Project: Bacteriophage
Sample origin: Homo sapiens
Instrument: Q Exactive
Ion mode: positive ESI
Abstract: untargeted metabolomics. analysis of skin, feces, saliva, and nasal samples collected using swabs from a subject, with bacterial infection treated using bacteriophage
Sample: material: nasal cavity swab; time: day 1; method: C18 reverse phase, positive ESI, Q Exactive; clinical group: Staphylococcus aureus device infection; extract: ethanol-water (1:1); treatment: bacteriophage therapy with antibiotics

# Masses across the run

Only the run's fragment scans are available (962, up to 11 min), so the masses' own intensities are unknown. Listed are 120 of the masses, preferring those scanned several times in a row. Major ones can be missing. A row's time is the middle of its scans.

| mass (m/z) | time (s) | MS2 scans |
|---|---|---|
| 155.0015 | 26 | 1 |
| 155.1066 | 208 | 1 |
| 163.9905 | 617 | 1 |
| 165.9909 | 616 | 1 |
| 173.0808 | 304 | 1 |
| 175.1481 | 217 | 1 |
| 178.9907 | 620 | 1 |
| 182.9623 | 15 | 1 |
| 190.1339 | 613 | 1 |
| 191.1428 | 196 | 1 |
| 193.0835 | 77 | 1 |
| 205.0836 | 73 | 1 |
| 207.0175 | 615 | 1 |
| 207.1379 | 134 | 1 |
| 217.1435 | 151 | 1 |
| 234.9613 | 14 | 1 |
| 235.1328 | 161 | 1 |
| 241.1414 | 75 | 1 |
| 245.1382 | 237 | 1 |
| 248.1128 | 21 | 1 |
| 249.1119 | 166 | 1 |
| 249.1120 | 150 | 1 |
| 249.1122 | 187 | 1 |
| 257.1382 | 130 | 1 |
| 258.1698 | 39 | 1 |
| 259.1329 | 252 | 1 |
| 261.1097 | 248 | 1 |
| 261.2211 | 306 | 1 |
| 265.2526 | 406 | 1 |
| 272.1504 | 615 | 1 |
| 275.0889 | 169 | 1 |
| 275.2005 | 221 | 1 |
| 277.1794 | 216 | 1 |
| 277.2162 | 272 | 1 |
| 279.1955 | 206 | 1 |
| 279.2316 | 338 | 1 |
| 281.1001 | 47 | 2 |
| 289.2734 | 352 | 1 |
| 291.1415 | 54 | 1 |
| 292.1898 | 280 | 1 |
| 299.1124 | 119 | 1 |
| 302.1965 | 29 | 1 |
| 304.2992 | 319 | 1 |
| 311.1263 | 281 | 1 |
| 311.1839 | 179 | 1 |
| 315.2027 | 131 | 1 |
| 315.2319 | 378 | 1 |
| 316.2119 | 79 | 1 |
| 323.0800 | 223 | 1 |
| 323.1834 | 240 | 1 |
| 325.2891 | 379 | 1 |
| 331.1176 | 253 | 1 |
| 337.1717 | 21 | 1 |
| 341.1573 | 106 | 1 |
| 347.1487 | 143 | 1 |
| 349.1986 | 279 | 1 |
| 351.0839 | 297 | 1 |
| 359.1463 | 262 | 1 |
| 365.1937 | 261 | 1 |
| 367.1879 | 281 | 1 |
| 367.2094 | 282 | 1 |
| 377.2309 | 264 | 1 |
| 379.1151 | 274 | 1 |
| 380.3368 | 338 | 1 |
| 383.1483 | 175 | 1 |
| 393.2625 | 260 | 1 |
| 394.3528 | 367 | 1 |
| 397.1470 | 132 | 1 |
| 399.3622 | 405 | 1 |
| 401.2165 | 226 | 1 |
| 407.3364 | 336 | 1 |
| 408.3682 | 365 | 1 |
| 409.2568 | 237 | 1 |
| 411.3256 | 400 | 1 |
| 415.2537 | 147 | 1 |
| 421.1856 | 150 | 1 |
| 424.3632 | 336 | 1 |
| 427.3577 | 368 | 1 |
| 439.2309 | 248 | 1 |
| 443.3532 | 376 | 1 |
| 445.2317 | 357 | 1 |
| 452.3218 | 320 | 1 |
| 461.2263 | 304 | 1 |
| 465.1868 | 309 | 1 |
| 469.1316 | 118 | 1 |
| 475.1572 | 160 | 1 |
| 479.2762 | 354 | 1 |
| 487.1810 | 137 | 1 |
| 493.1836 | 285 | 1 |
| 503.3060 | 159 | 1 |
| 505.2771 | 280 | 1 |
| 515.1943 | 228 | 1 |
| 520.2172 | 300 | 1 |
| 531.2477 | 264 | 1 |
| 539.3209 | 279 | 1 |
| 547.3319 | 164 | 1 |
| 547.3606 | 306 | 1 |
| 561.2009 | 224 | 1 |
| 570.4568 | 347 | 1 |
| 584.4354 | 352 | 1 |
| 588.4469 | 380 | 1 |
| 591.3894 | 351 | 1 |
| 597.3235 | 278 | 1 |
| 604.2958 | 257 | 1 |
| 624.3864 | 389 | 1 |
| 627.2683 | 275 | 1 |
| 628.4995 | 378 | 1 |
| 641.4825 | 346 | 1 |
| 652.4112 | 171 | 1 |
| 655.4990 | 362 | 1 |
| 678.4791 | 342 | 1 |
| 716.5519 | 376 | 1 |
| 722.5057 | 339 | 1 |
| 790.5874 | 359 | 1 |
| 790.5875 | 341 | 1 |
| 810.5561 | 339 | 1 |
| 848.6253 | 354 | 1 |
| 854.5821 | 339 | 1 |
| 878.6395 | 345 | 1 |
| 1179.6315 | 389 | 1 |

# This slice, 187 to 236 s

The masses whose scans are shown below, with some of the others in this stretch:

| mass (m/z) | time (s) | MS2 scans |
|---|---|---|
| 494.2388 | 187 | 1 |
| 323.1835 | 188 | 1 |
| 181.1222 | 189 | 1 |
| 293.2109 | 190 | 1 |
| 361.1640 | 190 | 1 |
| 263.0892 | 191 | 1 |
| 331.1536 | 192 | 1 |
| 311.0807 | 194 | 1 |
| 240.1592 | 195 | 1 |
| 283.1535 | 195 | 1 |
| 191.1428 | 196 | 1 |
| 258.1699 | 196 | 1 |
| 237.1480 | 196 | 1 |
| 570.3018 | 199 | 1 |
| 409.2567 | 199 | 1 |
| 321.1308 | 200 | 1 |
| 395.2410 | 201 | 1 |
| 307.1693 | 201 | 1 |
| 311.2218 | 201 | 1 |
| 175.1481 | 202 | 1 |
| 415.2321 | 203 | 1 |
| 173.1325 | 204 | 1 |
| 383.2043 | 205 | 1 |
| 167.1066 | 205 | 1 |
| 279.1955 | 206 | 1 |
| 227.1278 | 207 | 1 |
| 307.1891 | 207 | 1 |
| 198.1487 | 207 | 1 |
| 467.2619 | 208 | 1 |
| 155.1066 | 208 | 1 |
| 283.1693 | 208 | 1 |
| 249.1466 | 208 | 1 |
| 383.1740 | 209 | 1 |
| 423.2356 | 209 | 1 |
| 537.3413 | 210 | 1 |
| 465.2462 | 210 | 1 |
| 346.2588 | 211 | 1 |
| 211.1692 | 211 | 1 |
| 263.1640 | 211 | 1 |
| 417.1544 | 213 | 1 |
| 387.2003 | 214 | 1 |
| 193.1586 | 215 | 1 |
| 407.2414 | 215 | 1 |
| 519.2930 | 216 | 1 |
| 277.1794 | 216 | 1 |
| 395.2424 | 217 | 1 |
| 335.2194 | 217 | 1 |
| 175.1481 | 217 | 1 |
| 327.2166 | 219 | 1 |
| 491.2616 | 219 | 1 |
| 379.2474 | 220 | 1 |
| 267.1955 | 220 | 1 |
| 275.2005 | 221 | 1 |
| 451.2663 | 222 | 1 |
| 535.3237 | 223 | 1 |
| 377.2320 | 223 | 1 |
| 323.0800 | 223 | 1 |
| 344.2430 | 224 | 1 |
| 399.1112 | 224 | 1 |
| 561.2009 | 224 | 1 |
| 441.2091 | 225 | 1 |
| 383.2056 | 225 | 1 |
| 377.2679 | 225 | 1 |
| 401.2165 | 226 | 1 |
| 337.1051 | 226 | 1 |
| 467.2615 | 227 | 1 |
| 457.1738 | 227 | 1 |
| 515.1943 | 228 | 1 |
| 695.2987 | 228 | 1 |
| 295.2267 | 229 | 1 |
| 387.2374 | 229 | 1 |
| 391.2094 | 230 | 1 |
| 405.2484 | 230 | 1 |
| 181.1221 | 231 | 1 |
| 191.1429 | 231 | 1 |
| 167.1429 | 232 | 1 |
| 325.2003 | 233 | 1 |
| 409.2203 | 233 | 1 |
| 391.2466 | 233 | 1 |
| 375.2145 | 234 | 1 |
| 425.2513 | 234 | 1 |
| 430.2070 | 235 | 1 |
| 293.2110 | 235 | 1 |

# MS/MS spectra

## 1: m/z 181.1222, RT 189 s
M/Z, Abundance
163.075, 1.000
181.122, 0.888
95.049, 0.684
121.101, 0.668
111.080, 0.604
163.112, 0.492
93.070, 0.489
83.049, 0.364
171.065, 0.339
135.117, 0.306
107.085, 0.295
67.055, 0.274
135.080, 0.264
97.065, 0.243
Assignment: The ion is C11H17O2+. Estimated probability 0.99.
Peak assignments:
m/z 181.122 C11H17O2+ (precursor)
m/z 163.112 C11H15O+ loss of H2O
m/z 135.117 C10H15+ loss of CH2O2
m/z 135.080 C9H11O+ loss of C2H6O
m/z 121.101 C9H13+ loss of C2H4O2
m/z 111.080 C7H11O+ loss of C4H6O
m/z 107.085 C8H11+ loss of C3H6O2
m/z 97.065 C6H9O+ loss of C5H8O
m/z 95.049 C6H7O+ loss of C5H10O
m/z 93.070 C7H9+ loss of C4H8O2
m/z 83.049 C5H7O+ loss of C6H10O
m/z 67.055 C5H7+

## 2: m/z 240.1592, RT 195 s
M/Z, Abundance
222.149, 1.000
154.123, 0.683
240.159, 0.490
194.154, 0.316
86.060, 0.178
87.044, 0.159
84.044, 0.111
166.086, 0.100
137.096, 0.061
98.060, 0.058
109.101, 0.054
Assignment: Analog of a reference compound (O=C(O)CCCNCCCc1ccccc1); mass difference +18.0106, +H2O. Ion formula C13H22NO3+. The link is tentative.
Peak assignments:
m/z 240.159 C13H22NO3+ (precursor)
m/z 222.149 C13H20NO2+ loss of H2O
m/z 154.123 C9H16NO+ loss of C4H6O2
m/z 137.096 C9H13O+
m/z 98.060 C5H8NO+
m/z 87.044 C4H7O2+
m/z 86.060 C4H8NO+

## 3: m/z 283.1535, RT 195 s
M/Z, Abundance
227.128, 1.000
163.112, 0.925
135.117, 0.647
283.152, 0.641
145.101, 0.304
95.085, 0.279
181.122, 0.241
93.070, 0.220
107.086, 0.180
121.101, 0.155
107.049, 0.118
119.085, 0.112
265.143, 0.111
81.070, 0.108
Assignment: The ion is C15H23O5+. Estimated probability 1.00.
Peak assignments:
m/z 283.152 C15H23O5+ (precursor)
m/z 265.143 C15H21O4+ loss of H2O
m/z 227.128 C12H19O4+ loss of C3H4O
m/z 181.122 C11H17O2+
m/z 163.112 C11H15O+
m/z 145.101 C11H13+
m/z 135.117 C10H15+
m/z 121.101 C9H13+
m/z 119.085 C9H11+
m/z 107.086 C8H11+
m/z 107.049 C7H7O+
m/z 95.085 C7H11+
m/z 93.070 C7H9+
m/z 81.070 C6H9+

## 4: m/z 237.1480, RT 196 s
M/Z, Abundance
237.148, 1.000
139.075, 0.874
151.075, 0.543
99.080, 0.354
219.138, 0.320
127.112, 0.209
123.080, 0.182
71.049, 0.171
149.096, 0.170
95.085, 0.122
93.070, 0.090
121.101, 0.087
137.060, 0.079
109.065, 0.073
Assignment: The ion is C14H21O3+. Estimated probability 1.00.
Peak assignments:
m/z 237.148 C14H21O3+ (precursor)
m/z 219.138 C14H19O2+ loss of H2O
m/z 151.075 C9H11O2+ loss of C5H10O
m/z 149.096 C10H13O+ loss of C4H8O2
m/z 139.075 C8H11O2+ loss of C6H10O
m/z 137.060 C8H9O2+
m/z 127.112 C8H15O+
m/z 123.080 C8H11O+
m/z 121.101 C9H13+
m/z 109.065 C7H9O+
m/z 99.080 C6H11O+
m/z 95.085 C7H11+
m/z 93.070 C7H9+
m/z 71.049 C4H7O+

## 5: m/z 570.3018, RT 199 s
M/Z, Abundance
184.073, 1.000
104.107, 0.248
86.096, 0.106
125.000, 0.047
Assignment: Small ions: 104.107 C5H14NO+, 86.096 C5H12N+. Often a marker: 104.107 (choline); isomers are possible. Candidate ion formulas, none certain: C30H45NNaO8+ 0.16.

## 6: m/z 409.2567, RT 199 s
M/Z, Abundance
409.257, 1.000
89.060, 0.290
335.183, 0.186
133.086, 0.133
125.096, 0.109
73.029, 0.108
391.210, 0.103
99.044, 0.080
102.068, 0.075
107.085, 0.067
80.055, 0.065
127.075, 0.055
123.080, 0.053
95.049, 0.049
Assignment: Small ions: 133.086 C6H13O3+, 127.075 C7H11O2+, 125.096 C8H13O+, 123.080 C8H11O+, 107.085 C8H11+, 99.044 C5H7O2+, 95.049 C6H7O+, 89.060 C4H9O2+, 73.029 C3H5O2+. Often a marker: 133.086 (polyethylene glycol unit), 89.060 (polyethylene glycol unit); isomers are possible.

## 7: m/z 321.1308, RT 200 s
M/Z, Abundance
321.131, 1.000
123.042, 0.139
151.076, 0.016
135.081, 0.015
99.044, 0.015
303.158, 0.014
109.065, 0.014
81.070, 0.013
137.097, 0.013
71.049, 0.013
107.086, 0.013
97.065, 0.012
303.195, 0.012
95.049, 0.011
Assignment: Ion C15H22NaO6+, likely [M+Na]+ of C15H22O6; structure open. Estimated probability 0.81.
Peak assignments:
m/z 321.131 C15H22NaO6+ (precursor)
m/z 151.076 C9H11O2+
m/z 137.097 C9H13O+
m/z 135.081 C9H11O+
m/z 123.042 C5H8NaO2+
m/z 109.065 C7H9O+
m/z 107.086 C8H11+
m/z 99.044 C5H7O2+
m/z 97.065 C6H9O+
m/z 95.049 C6H7O+
m/z 81.070 C6H9+
m/z 71.049 C4H7O+

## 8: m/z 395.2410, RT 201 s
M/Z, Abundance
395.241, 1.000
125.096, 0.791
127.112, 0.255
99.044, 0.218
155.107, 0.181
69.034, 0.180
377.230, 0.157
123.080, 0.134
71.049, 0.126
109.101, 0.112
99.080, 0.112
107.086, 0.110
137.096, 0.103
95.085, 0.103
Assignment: Ion formula probably C22H35O6+. Estimated probability 0.67.
Peak assignments:
m/z 395.241 C22H35O6+ (precursor)
m/z 155.107 C9H15O2+
m/z 137.096 C9H13O+
m/z 127.112 C8H15O+
m/z 125.096 C8H13O+
m/z 123.080 C8H11O+
m/z 109.101 C8H13+
m/z 107.086 C8H11+
m/z 99.080 C6H11O+
m/z 99.044 C5H7O2+
m/z 95.085 C7H11+
m/z 71.049 C4H7O+
m/z 69.034 C4H5O+
Ranked candidates for C22H34O6 [M+H]+:
CC1(C)OC2(CCC(C)(C3CCC(C4(C)CCC(=O)O4)O3)O2)C2(C)CCC1O2: 23%
none of these: 77%

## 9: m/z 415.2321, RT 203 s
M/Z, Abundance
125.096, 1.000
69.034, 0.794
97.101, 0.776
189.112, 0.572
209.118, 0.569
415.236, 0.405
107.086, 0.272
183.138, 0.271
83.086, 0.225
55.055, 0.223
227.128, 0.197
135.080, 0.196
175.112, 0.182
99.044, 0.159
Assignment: Ion C21H35O8+, likely [M+H]+ of C21H34O8; structure open. Estimated probability 0.73.
Peak assignments:
m/z 415.236 C21H35O8+ (precursor)
m/z 227.128 C12H19O4+
m/z 209.118 C12H17O3+
m/z 189.112 C9H17O4+
m/z 183.138 C11H19O2+
m/z 175.112 C12H15O+
m/z 135.080 C9H11O+
m/z 125.096 C8H13O+
m/z 107.086 C8H11+
m/z 99.044 C5H7O2+
m/z 97.101 C7H13+
m/z 83.086 C6H11+
m/z 69.034 C4H5O+
m/z 55.055 C4H7+

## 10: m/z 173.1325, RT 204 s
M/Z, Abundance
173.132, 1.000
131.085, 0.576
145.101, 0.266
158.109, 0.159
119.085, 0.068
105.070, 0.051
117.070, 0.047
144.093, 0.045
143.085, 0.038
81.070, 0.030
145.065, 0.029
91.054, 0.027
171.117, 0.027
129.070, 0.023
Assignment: The ion is C13H17+. Estimated probability 1.00.
Peak assignments:
m/z 173.132 C13H17+ (precursor)
m/z 158.109 C12H14+•
m/z 145.101 C11H13+ loss of C2H4
m/z 143.085 C11H11+ loss of C2H6
m/z 131.085 C10H11+ loss of C3H6
m/z 129.070 C10H9+ loss of C3H8
m/z 119.085 C9H11+ loss of C4H6
m/z 117.070 C9H9+ loss of C4H8
m/z 105.070 C8H9+ loss of C5H8
m/z 91.054 C7H7+ loss of C6H10
m/z 81.070 C6H9+ loss of C7H8

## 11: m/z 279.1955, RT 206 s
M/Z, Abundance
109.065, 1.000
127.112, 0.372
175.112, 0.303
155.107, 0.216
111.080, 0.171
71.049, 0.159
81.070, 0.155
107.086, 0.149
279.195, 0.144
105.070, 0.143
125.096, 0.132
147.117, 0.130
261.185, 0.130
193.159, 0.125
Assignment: The ion is C17H27O3+. Estimated probability 0.99.
Peak assignments:
m/z 279.195 C17H27O3+ (precursor)
m/z 261.185 C17H25O2+ loss of H2O
m/z 193.159 C13H21O+ loss of C4H6O2
m/z 175.112 C12H15O+
m/z 155.107 C9H15O2+
m/z 147.117 C11H15+
m/z 127.112 C8H15O+
m/z 125.096 C8H13O+
m/z 111.080 C7H11O+
m/z 109.065 C7H9O+
m/z 107.086 C8H11+
m/z 105.070 C8H9+
m/z 81.070 C6H9+
m/z 71.049 C4H7O+

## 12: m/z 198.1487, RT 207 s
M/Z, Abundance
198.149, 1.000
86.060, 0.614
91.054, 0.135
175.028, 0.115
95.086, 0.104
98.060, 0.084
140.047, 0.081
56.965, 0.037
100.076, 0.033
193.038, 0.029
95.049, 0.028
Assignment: The ion is C11H20NO2+. Estimated probability 1.00.
Peak assignments:
m/z 198.149 C11H20NO2+ (precursor)
m/z 100.076 C5H10NO+ loss of C6H10O
m/z 98.060 C5H8NO+
m/z 95.086 C7H11+
m/z 95.049 C6H7O+
m/z 91.054 C7H7+
m/z 86.060 C4H8NO+

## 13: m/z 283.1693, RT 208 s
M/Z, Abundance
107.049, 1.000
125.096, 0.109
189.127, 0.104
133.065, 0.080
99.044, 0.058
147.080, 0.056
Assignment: The ion is C19H23O2+. Estimated probability 1.00.
Peak assignments:
m/z 189.127 C13H17O+ loss of C6H6O
m/z 147.080 C10H11O+
m/z 133.065 C9H9O+
m/z 125.096 C8H13O+
m/z 107.049 C7H7O+
m/z 99.044 C5H7O2+

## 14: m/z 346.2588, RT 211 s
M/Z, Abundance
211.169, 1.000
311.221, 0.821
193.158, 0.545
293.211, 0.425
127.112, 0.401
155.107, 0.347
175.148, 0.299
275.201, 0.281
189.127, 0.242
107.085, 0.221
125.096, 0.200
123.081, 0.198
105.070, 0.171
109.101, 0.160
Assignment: Ion C18H36NO5+, likely [M+NH4]+ of C18H32O5; structure open. Estimated probability 0.91.
Peak assignments:
m/z 311.221 C18H31O4+ loss of H2O + NH3
m/z 293.211 C18H29O3+ loss of 2 H2O + NH3
m/z 275.201 C18H27O2+
m/z 211.169 C13H23O2+
m/z 189.127 C13H17O+
m/z 175.148 C13H19+
m/z 155.107 C9H15O2+
m/z 127.112 C8H15O+
m/z 125.096 C8H13O+
m/z 123.081 C8H11O+
m/z 109.101 C8H13+
m/z 107.085 C8H11+
m/z 105.070 C8H9+

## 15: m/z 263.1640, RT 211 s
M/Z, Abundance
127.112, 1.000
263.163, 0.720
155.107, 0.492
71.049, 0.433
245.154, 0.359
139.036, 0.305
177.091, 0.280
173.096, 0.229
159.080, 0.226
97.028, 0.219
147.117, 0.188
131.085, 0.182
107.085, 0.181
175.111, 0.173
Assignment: The ion is C16H23O3+. Estimated probability 1.00.
Peak assignments:
m/z 263.163 C16H23O3+ (precursor)
m/z 245.154 C16H21O2+ loss of H2O
m/z 177.091 C11H13O2+ loss of C5H10O
m/z 175.111 C12H15O+ loss of C4H8O2
m/z 173.096 C12H13O+ loss of C4H10O2
m/z 159.080 C11H11O+
m/z 155.107 C9H15O2+
m/z 147.117 C11H15+
m/z 131.085 C10H11+
m/z 127.112 C8H15O+
m/z 107.085 C8H11+
m/z 97.028 C5H5O2+
m/z 71.049 C4H7O+

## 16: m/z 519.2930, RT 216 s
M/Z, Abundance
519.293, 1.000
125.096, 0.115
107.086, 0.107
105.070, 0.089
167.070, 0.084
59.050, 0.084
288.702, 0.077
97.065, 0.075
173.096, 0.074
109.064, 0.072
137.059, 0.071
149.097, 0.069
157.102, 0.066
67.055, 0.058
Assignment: Ion C27H44NaO8+, likely [M+Na]+ of C27H44O8; structure open. A better scan would help confirm this. Estimated probability 0.71.
Peak assignments:
m/z 519.293 C27H44NaO8+ (precursor)
m/z 173.096 C12H13O+
m/z 167.070 C9H11O3+
m/z 157.102 C12H13+
m/z 149.097 C10H13O+
m/z 137.059 C8H9O2+
m/z 125.096 C8H13O+
m/z 109.064 C7H9O+
m/z 107.086 C8H11+
m/z 105.070 C8H9+
m/z 97.065 C6H9O+
m/z 67.055 C5H7+
m/z 59.050 C3H7O+
Ranked candidates for C27H44O8 [M+Na]+:
muristerone a, CC(C)CCC(O)C(C)(O)C1CCC2(O)C3=CC(=O)C4(O)CC(O)C(O)CC4(C)C3C(O)CC12C: 5%
CC(C)(O)CCC(O)C(C)(O)C1CCC2(O)C3=CC(=O)C4(O)CC(O)C(O)CC4(C)C3CCC12C: 5%
Turkesterone, CC(C)(O)CCC(O)C(C)(O)C1CCC2(O)C3=CC(=O)C4CC(O)C(O)CC4(C)C3C(O)CC12C: 4%
none of these: 86%

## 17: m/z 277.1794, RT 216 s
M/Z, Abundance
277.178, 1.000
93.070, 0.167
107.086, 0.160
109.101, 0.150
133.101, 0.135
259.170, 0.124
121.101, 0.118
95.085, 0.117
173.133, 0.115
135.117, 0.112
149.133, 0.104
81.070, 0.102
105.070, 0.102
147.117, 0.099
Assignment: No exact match. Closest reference: 2-Methyl-6-methylidene-9-propan-2-yl-11-oxatricyclo[6.2.1.01,5]undecan-8-ol, C=C1CC2(O)OC3(CC2C(C)C)C(C)CCC13 ([M+H-H2O]+ 219.1743), shifted by +58.0055 (+C2H2O2). Ion formula C17H25O3+. Treat the relationship as a lead only.
Peak assignments:
m/z 277.178 C17H25O3+ (precursor)
m/z 259.170 C17H23O2+ loss of H2O
m/z 173.133 C13H17+
m/z 149.133 C11H17+
m/z 147.117 C11H15+
m/z 135.117 C10H15+
m/z 133.101 C10H13+
m/z 121.101 C9H13+
m/z 109.101 C8H13+
m/z 107.086 C8H11+
m/z 105.070 C8H9+
m/z 95.085 C7H11+
m/z 93.070 C7H9+
m/z 81.070 C6H9+

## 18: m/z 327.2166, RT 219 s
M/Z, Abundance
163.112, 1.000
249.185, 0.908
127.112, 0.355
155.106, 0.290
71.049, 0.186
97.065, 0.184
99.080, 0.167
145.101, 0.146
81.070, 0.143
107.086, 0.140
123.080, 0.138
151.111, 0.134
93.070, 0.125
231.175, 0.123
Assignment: Ion C18H31O5+, likely [M+H]+ of C18H30O5; structure open. Estimated probability 0.85.
Peak assignments:
m/z 249.185 C16H25O2+ loss of C2H6O3
m/z 231.175 C16H23O+
m/z 163.112 C11H15O+
m/z 155.106 C9H15O2+
m/z 151.111 C10H15O+
m/z 145.101 C11H13+
m/z 127.112 C8H15O+
m/z 123.080 C8H11O+
m/z 107.086 C8H11+
m/z 99.080 C6H11O+
m/z 97.065 C6H9O+
m/z 93.070 C7H9+
m/z 81.070 C6H9+
m/z 71.049 C4H7O+

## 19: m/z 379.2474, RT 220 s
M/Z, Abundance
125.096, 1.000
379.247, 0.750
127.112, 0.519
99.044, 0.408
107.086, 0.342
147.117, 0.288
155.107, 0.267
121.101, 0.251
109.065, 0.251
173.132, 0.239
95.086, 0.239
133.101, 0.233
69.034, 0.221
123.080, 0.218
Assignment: The ion is C22H35O5+. Estimated probability 0.99.
Peak assignments:
m/z 379.247 C22H35O5+ (precursor)
m/z 173.132 C13H17+
m/z 155.107 C9H15O2+
m/z 147.117 C11H15+
m/z 133.101 C10H13+
m/z 127.112 C8H15O+
m/z 125.096 C8H13O+
m/z 123.080 C8H11O+
m/z 121.101 C9H13+
m/z 109.065 C7H9O+
m/z 107.086 C8H11+
m/z 99.044 C5H7O2+
m/z 95.086 C7H11+
m/z 69.034 C4H5O+

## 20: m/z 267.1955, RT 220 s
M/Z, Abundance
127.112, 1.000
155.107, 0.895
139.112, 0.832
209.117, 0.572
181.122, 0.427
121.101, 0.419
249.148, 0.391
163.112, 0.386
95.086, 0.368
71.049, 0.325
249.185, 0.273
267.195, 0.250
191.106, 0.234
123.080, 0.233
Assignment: The ion is C16H27O3+. Estimated probability 0.99.
Peak assignments:
m/z 267.195 C16H27O3+ (precursor)
m/z 249.185 C16H25O2+ loss of H2O
m/z 209.117 C12H17O3+ loss of C4H10
m/z 181.122 C11H17O2+ loss of C5H10O
m/z 163.112 C11H15O+
m/z 155.107 C9H15O2+
m/z 139.112 C9H15O+
m/z 127.112 C8H15O+
m/z 123.080 C8H11O+
m/z 121.101 C9H13+
m/z 95.086 C7H11+
m/z 71.049 C4H7O+

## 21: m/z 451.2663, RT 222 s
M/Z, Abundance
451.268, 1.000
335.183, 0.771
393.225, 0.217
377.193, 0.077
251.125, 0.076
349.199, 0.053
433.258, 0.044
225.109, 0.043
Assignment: Ion C23H40NaO7+, likely [M+Na]+ of C23H40O7; structure open. A better scan would help confirm this. Estimated probability 0.81.
Peak assignments:
m/z 451.268 C23H40NaO7+ (precursor)
m/z 393.225 C20H34NaO6+ loss of C3H6O
m/z 377.193 C19H30NaO6+ loss of C4H10O
m/z 349.199 C18H30NaO5+
m/z 335.183 C17H28NaO5+
m/z 251.125 C12H20NaO4+
m/z 225.109 C10H18NaO4+

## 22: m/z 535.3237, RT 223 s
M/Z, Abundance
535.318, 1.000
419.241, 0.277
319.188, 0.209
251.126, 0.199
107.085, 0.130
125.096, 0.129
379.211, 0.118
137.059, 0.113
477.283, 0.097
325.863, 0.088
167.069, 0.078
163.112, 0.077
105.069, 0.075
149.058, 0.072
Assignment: Candidate ion formulas, none certain: C28H48NaO8+ 0.50. The first would be C28H48O8 as [M+Na]+. If C28H48NaO8+: assigned product ions: 419.241 C22H36NaO6+, 379.211 C21H31O6+, 319.188 C17H28NaO4+, 251.126 C12H20NaO4+, 163.112 C11H15O+, 149.058 C7H10NaO2+, 137.059 C8H9O2+, 125.096 C8H13O+, 107.085 C8H11+, 105.069 C8H9+.

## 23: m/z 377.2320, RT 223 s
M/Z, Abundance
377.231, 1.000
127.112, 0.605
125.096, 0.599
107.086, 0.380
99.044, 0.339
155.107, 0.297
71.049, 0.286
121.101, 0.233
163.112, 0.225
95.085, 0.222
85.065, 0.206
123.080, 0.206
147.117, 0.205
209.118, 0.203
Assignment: Ion formula probably C22H33O5+. Estimated probability 0.84.
Peak assignments:
m/z 377.231 C22H33O5+ (precursor)
m/z 209.118 C12H17O3+
m/z 163.112 C11H15O+
m/z 155.107 C9H15O2+
m/z 147.117 C11H15+
m/z 127.112 C8H15O+
m/z 125.096 C8H13O+
m/z 123.080 C8H11O+
m/z 121.101 C9H13+
m/z 107.086 C8H11+
m/z 99.044 C5H7O2+
m/z 95.085 C7H11+
m/z 85.065 C5H9O+
m/z 71.049 C4H7O+

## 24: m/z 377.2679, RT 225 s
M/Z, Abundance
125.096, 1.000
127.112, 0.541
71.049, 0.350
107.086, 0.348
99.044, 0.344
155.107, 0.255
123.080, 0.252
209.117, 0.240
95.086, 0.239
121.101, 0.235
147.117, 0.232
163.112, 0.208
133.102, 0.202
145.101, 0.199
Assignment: The ion is best explained as C23H37O4+.
Peak assignments:
m/z 209.117 C12H17O3+
m/z 163.112 C11H15O+
m/z 155.107 C9H15O2+
m/z 147.117 C11H15+
m/z 145.101 C11H13+
m/z 133.102 C10H13+
m/z 127.112 C8H15O+
m/z 125.096 C8H13O+
m/z 123.080 C8H11O+
m/z 121.101 C9H13+
m/z 107.086 C8H11+
m/z 99.044 C5H7O2+
m/z 95.086 C7H11+
m/z 71.049 C4H7O+

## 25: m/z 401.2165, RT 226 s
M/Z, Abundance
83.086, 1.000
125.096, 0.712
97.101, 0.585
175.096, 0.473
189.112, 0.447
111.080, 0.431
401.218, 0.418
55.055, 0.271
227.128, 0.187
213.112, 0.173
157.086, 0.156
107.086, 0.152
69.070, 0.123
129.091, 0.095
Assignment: Ion formula probably C20H33O8+. Estimated probability 0.70.
Peak assignments:
m/z 401.218 C20H33O8+ (precursor)
m/z 227.128 C12H19O4+
m/z 213.112 C11H17O4+
m/z 189.112 C9H17O4+
m/z 175.096 C8H15O4+
m/z 157.086 C8H13O3+
m/z 129.091 C7H13O2+
m/z 125.096 C8H13O+
m/z 111.080 C7H11O+
m/z 107.086 C8H11+
m/z 97.101 C7H13+
m/z 83.086 C6H11+
m/z 69.070 C5H9+
m/z 55.055 C4H7+

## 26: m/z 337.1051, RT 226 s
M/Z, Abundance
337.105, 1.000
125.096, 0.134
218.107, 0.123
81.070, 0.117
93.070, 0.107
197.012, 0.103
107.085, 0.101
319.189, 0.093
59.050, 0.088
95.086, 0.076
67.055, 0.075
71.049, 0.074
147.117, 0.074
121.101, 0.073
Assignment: Ion formula probably C18H18NaO5+. A better scan would help confirm this. Estimated probability 0.79.
Peak assignments:
m/z 337.105 C18H18NaO5+ (precursor)
m/z 147.117 C11H15+
m/z 125.096 C8H13O+
m/z 121.101 C9H13+
m/z 107.085 C8H11+
m/z 95.086 C7H11+
m/z 93.070 C7H9+
m/z 81.070 C6H9+
m/z 71.049 C4H7O+
m/z 67.055 C5H7+
m/z 59.050 C3H7O+

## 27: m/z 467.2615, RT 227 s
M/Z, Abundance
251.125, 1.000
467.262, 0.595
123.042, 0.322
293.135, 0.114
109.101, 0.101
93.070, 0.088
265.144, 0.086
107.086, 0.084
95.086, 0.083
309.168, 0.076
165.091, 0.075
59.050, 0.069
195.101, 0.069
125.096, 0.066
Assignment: Ion C23H40NaO8+, likely [M+Na]+ of C23H40O8; structure open. Estimated probability 0.79.
Peak assignments:
m/z 467.262 C23H40NaO8+ (precursor)
m/z 309.168 C15H26NaO5+
m/z 265.144 C15H21O4+
m/z 251.125 C12H20NaO4+
m/z 195.101 C11H15O3+
m/z 165.091 C10H13O2+
m/z 125.096 C8H13O+
m/z 123.042 C5H8NaO2+
m/z 109.101 C8H13+
m/z 107.086 C8H11+
m/z 95.086 C7H11+
m/z 93.070 C7H9+
m/z 59.050 C3H7O+

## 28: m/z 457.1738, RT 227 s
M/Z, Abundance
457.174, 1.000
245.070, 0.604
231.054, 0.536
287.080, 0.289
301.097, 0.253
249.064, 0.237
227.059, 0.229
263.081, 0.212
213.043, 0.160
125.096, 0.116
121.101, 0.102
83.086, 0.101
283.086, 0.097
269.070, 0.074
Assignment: Small ions: 125.096 C8H13O+, 121.101 C9H13+, 83.086 C6H11+.

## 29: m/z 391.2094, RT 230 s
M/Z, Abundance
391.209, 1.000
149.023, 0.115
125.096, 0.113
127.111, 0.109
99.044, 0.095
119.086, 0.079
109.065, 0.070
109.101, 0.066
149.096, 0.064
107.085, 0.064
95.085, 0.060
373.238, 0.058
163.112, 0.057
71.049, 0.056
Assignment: Ion C20H32NaO6+, likely [M+Na]+ of C20H32O6; structure open. Estimated probability 0.96.
Peak assignments:
m/z 391.209 C20H32NaO6+ (precursor)
m/z 163.112 C11H15O+
m/z 149.096 C10H13O+
m/z 149.023 C8H5O3+
m/z 127.111 C8H15O+
m/z 125.096 C8H13O+
m/z 119.086 C9H11+
m/z 109.101 C8H13+
m/z 109.065 C7H9O+
m/z 107.085 C8H11+
m/z 99.044 C5H7O2+
m/z 95.085 C7H11+
m/z 71.049 C4H7O+

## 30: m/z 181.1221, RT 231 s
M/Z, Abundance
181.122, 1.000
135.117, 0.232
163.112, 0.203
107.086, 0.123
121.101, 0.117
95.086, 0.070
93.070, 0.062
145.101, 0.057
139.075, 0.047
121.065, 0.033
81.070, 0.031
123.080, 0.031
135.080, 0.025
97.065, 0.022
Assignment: Level 2: Dihydroactinidiolide | C11H16O2 | [M+H]+ | CC1(C)CCCC2(C)OC(=O)C=C12. Belongs to Organoheterocyclic compounds > Benzofurans.
Peak assignments:
m/z 181.122 C11H17O2+ (precursor)
m/z 163.112 C11H15O+ loss of H2O
m/z 145.101 C11H13+ loss of 2 H2O
m/z 139.075 C8H11O2+ loss of C3H6
m/z 135.117 C10H15+ loss of CH2O2
m/z 123.080 C8H11O+ loss of C3H6O
m/z 121.101 C9H13+ loss of C2H4O2
m/z 121.065 C8H9O+ loss of C3H8O
m/z 107.086 C8H11+ loss of C3H6O2
m/z 97.065 C6H9O+ loss of C5H8O
m/z 95.086 C7H11+ loss of C4H6O2
m/z 93.070 C7H9+ loss of C4H8O2
m/z 81.070 C6H9+

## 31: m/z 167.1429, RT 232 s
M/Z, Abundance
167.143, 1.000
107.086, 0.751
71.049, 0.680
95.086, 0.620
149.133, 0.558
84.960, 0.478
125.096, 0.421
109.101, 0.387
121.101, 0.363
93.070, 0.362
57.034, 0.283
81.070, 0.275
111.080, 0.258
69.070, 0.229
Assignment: The ion is C11H19O+. Estimated probability 1.00.
Peak assignments:
m/z 167.143 C11H19O+ (precursor)
m/z 149.133 C11H17+ loss of H2O
m/z 125.096 C8H13O+ loss of C3H6
m/z 121.101 C9H13+ loss of C2H6O
m/z 111.080 C7H11O+ loss of C4H8
m/z 109.101 C8H13+ loss of C3H6O
m/z 107.086 C8H11+ loss of C3H8O
m/z 95.086 C7H11+ loss of C4H8O
m/z 93.070 C7H9+ loss of C4H10O
m/z 81.070 C6H9+ loss of C5H10O
m/z 71.049 C4H7O+ loss of C7H12
m/z 69.070 C5H9+ loss of C6H10O
m/z 57.034 C3H5O+

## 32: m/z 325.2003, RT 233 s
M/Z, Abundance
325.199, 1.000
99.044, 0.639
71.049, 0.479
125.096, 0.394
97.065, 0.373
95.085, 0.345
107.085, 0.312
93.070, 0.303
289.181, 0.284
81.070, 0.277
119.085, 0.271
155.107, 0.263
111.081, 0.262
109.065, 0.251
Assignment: The ion is C18H29O5+. Estimated probability 1.00.
Peak assignments:
m/z 325.199 C18H29O5+ (precursor)
m/z 289.181 C18H25O3+ loss of 2 H2O
m/z 155.107 C9H15O2+
m/z 125.096 C8H13O+
m/z 119.085 C9H11+
m/z 111.081 C7H11O+
m/z 109.065 C7H9O+
m/z 107.085 C8H11+
m/z 99.044 C5H7O2+
m/z 97.065 C6H9O+
m/z 95.085 C7H11+
m/z 93.070 C7H9+
m/z 81.070 C6H9+
m/z 71.049 C4H7O+

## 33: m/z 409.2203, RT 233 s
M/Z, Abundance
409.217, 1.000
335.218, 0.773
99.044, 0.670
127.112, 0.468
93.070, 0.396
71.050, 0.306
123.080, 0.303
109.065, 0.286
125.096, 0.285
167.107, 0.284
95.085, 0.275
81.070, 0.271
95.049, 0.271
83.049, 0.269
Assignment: Ion formula probably C20H34NaO7+. This ion alone may not settle the call. Estimated probability 0.70.
Peak assignments:
m/z 409.217 C20H34NaO7+ (precursor)
m/z 335.218 C18H32NaO4+ loss of C2H2O3
m/z 167.107 C10H15O2+
m/z 127.112 C8H15O+
m/z 125.096 C8H13O+
m/z 123.080 C8H11O+
m/z 109.065 C7H9O+
m/z 99.044 C5H7O2+
m/z 95.085 C7H11+
m/z 95.049 C6H7O+
m/z 93.070 C7H9+
m/z 83.049 C5H7O+
m/z 81.070 C6H9+
m/z 71.050 C4H7O+

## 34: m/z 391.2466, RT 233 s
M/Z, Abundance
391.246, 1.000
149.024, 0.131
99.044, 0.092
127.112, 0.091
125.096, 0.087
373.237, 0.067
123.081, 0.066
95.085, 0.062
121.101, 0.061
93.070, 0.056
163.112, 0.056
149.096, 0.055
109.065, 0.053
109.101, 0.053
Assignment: Losses from the precursor: H2O to 373.237. Candidate ion formulas, none certain: C23H35O5+ 0.67. If C23H35O5+: fragment formulas: 373.237 C23H33O4+, 163.112 C11H15O+, 149.096 C10H13O+, 149.024 C8H5O3+, 127.112 C8H15O+, 125.096 C8H13O+, 123.081 C8H11O+, 121.101 C9H13+, 109.101 C8H13+, 109.065 C7H9O+, 99.044 C5H7O2+, 95.085 C7H11+, 93.070 C7H9+.

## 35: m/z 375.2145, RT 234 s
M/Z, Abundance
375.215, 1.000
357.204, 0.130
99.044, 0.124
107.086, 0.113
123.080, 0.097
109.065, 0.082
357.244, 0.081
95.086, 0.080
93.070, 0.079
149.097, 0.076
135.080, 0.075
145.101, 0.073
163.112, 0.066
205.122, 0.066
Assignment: Ion formula probably C20H32NaO5+. Estimated probability 0.65.
Peak assignments:
m/z 375.215 C20H32NaO5+ (precursor)
m/z 357.204 C20H30NaO4+ loss of H2O
m/z 205.122 C13H17O2+
m/z 163.112 C11H15O+
m/z 149.097 C10H13O+
m/z 145.101 C11H13+
m/z 135.080 C9H11O+
m/z 123.080 C8H11O+
m/z 109.065 C7H9O+
m/z 107.086 C8H11+
m/z 99.044 C5H7O2+
m/z 95.086 C7H11+
m/z 93.070 C7H9+

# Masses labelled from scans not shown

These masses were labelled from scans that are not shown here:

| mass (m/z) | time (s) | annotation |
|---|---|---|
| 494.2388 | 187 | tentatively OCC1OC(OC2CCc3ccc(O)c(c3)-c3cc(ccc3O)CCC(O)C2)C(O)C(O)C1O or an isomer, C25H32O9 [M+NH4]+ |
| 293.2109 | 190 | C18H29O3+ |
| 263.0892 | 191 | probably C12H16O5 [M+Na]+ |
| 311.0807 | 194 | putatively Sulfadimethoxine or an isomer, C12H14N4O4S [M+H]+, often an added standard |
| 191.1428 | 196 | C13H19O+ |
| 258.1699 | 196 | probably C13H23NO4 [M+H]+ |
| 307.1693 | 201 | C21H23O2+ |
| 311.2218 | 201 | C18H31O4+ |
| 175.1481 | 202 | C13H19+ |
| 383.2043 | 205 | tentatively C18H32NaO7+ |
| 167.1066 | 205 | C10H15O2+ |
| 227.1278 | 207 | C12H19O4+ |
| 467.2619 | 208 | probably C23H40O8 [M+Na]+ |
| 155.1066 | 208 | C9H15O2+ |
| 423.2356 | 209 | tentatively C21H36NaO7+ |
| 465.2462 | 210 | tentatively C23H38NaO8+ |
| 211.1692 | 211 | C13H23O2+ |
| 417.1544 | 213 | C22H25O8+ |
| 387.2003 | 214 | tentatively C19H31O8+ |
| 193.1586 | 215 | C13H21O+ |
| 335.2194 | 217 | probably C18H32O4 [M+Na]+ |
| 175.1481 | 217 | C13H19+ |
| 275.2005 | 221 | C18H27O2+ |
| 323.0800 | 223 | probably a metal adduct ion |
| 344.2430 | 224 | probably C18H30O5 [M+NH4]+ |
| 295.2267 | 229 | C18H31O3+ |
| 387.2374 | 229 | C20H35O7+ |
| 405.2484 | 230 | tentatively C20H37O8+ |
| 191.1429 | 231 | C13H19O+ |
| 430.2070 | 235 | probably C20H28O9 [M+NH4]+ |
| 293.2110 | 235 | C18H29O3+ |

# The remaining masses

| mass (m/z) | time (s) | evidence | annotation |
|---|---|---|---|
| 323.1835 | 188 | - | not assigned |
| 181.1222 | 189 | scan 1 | C11H17O2+ |
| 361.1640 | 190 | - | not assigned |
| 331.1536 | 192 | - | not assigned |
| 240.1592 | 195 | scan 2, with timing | probably [M+H-H2O]+ of the molecule that gives 258.1699 (C13H23NO4) |
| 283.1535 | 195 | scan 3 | C15H23O5+ |
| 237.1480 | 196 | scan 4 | C14H21O3+ |
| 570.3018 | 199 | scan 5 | not assigned |
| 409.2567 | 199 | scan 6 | not assigned |
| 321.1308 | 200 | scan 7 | probably C15H22O6 [M+Na]+ |
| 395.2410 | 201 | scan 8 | tentatively C22H35O6+ |
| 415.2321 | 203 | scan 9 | probably C21H34O8 [M+H]+ |
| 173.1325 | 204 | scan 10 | C13H17+ |
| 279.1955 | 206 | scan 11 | C17H27O3+ |
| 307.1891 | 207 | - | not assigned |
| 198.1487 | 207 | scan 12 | C11H20NO2+ |
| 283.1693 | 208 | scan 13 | C19H23O2+ |
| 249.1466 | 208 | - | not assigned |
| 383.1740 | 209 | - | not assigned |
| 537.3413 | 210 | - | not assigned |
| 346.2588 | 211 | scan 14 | probably C18H32O5 [M+NH4]+ |
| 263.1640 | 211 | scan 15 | C16H23O3+ |
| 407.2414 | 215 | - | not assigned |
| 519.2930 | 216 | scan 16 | probably C27H44O8 [M+Na]+ |
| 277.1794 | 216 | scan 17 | C17H25O3+ |
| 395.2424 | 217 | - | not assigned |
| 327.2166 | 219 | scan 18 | probably C18H30O5 [M+H]+ |
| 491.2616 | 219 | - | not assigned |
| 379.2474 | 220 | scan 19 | C22H35O5+ |
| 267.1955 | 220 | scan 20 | C16H27O3+ |
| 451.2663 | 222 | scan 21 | probably C23H40O7 [M+Na]+ |
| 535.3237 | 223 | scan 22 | not assigned |
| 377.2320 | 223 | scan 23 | tentatively C22H33O5+ |
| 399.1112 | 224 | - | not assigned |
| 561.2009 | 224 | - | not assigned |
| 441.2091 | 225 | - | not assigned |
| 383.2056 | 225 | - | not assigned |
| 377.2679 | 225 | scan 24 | C23H37O4+ |
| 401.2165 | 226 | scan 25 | tentatively C20H33O8+ |
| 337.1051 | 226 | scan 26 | tentatively C18H18NaO5+ |
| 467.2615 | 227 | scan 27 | probably C23H40O8 [M+Na]+ |
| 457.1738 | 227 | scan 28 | not assigned |
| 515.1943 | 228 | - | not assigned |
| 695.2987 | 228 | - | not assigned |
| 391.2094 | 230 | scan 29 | probably C20H32O6 [M+Na]+ |
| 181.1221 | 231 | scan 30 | putatively Dihydroactinidiolide, C11H16O2 [M+H]+ |
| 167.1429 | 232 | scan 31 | C11H19O+ |
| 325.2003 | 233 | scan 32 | C18H29O5+ |
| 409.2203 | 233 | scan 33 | tentatively C20H34NaO7+ |
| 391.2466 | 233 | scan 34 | not assigned |
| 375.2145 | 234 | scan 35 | tentatively C20H32NaO5+ |
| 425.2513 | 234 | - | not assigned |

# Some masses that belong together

- At 196 s, 2 masses probably come from one molecule, C13H23NO4: 258.1699 [M+H]+ and 240.1592 [M+H-H2O]+.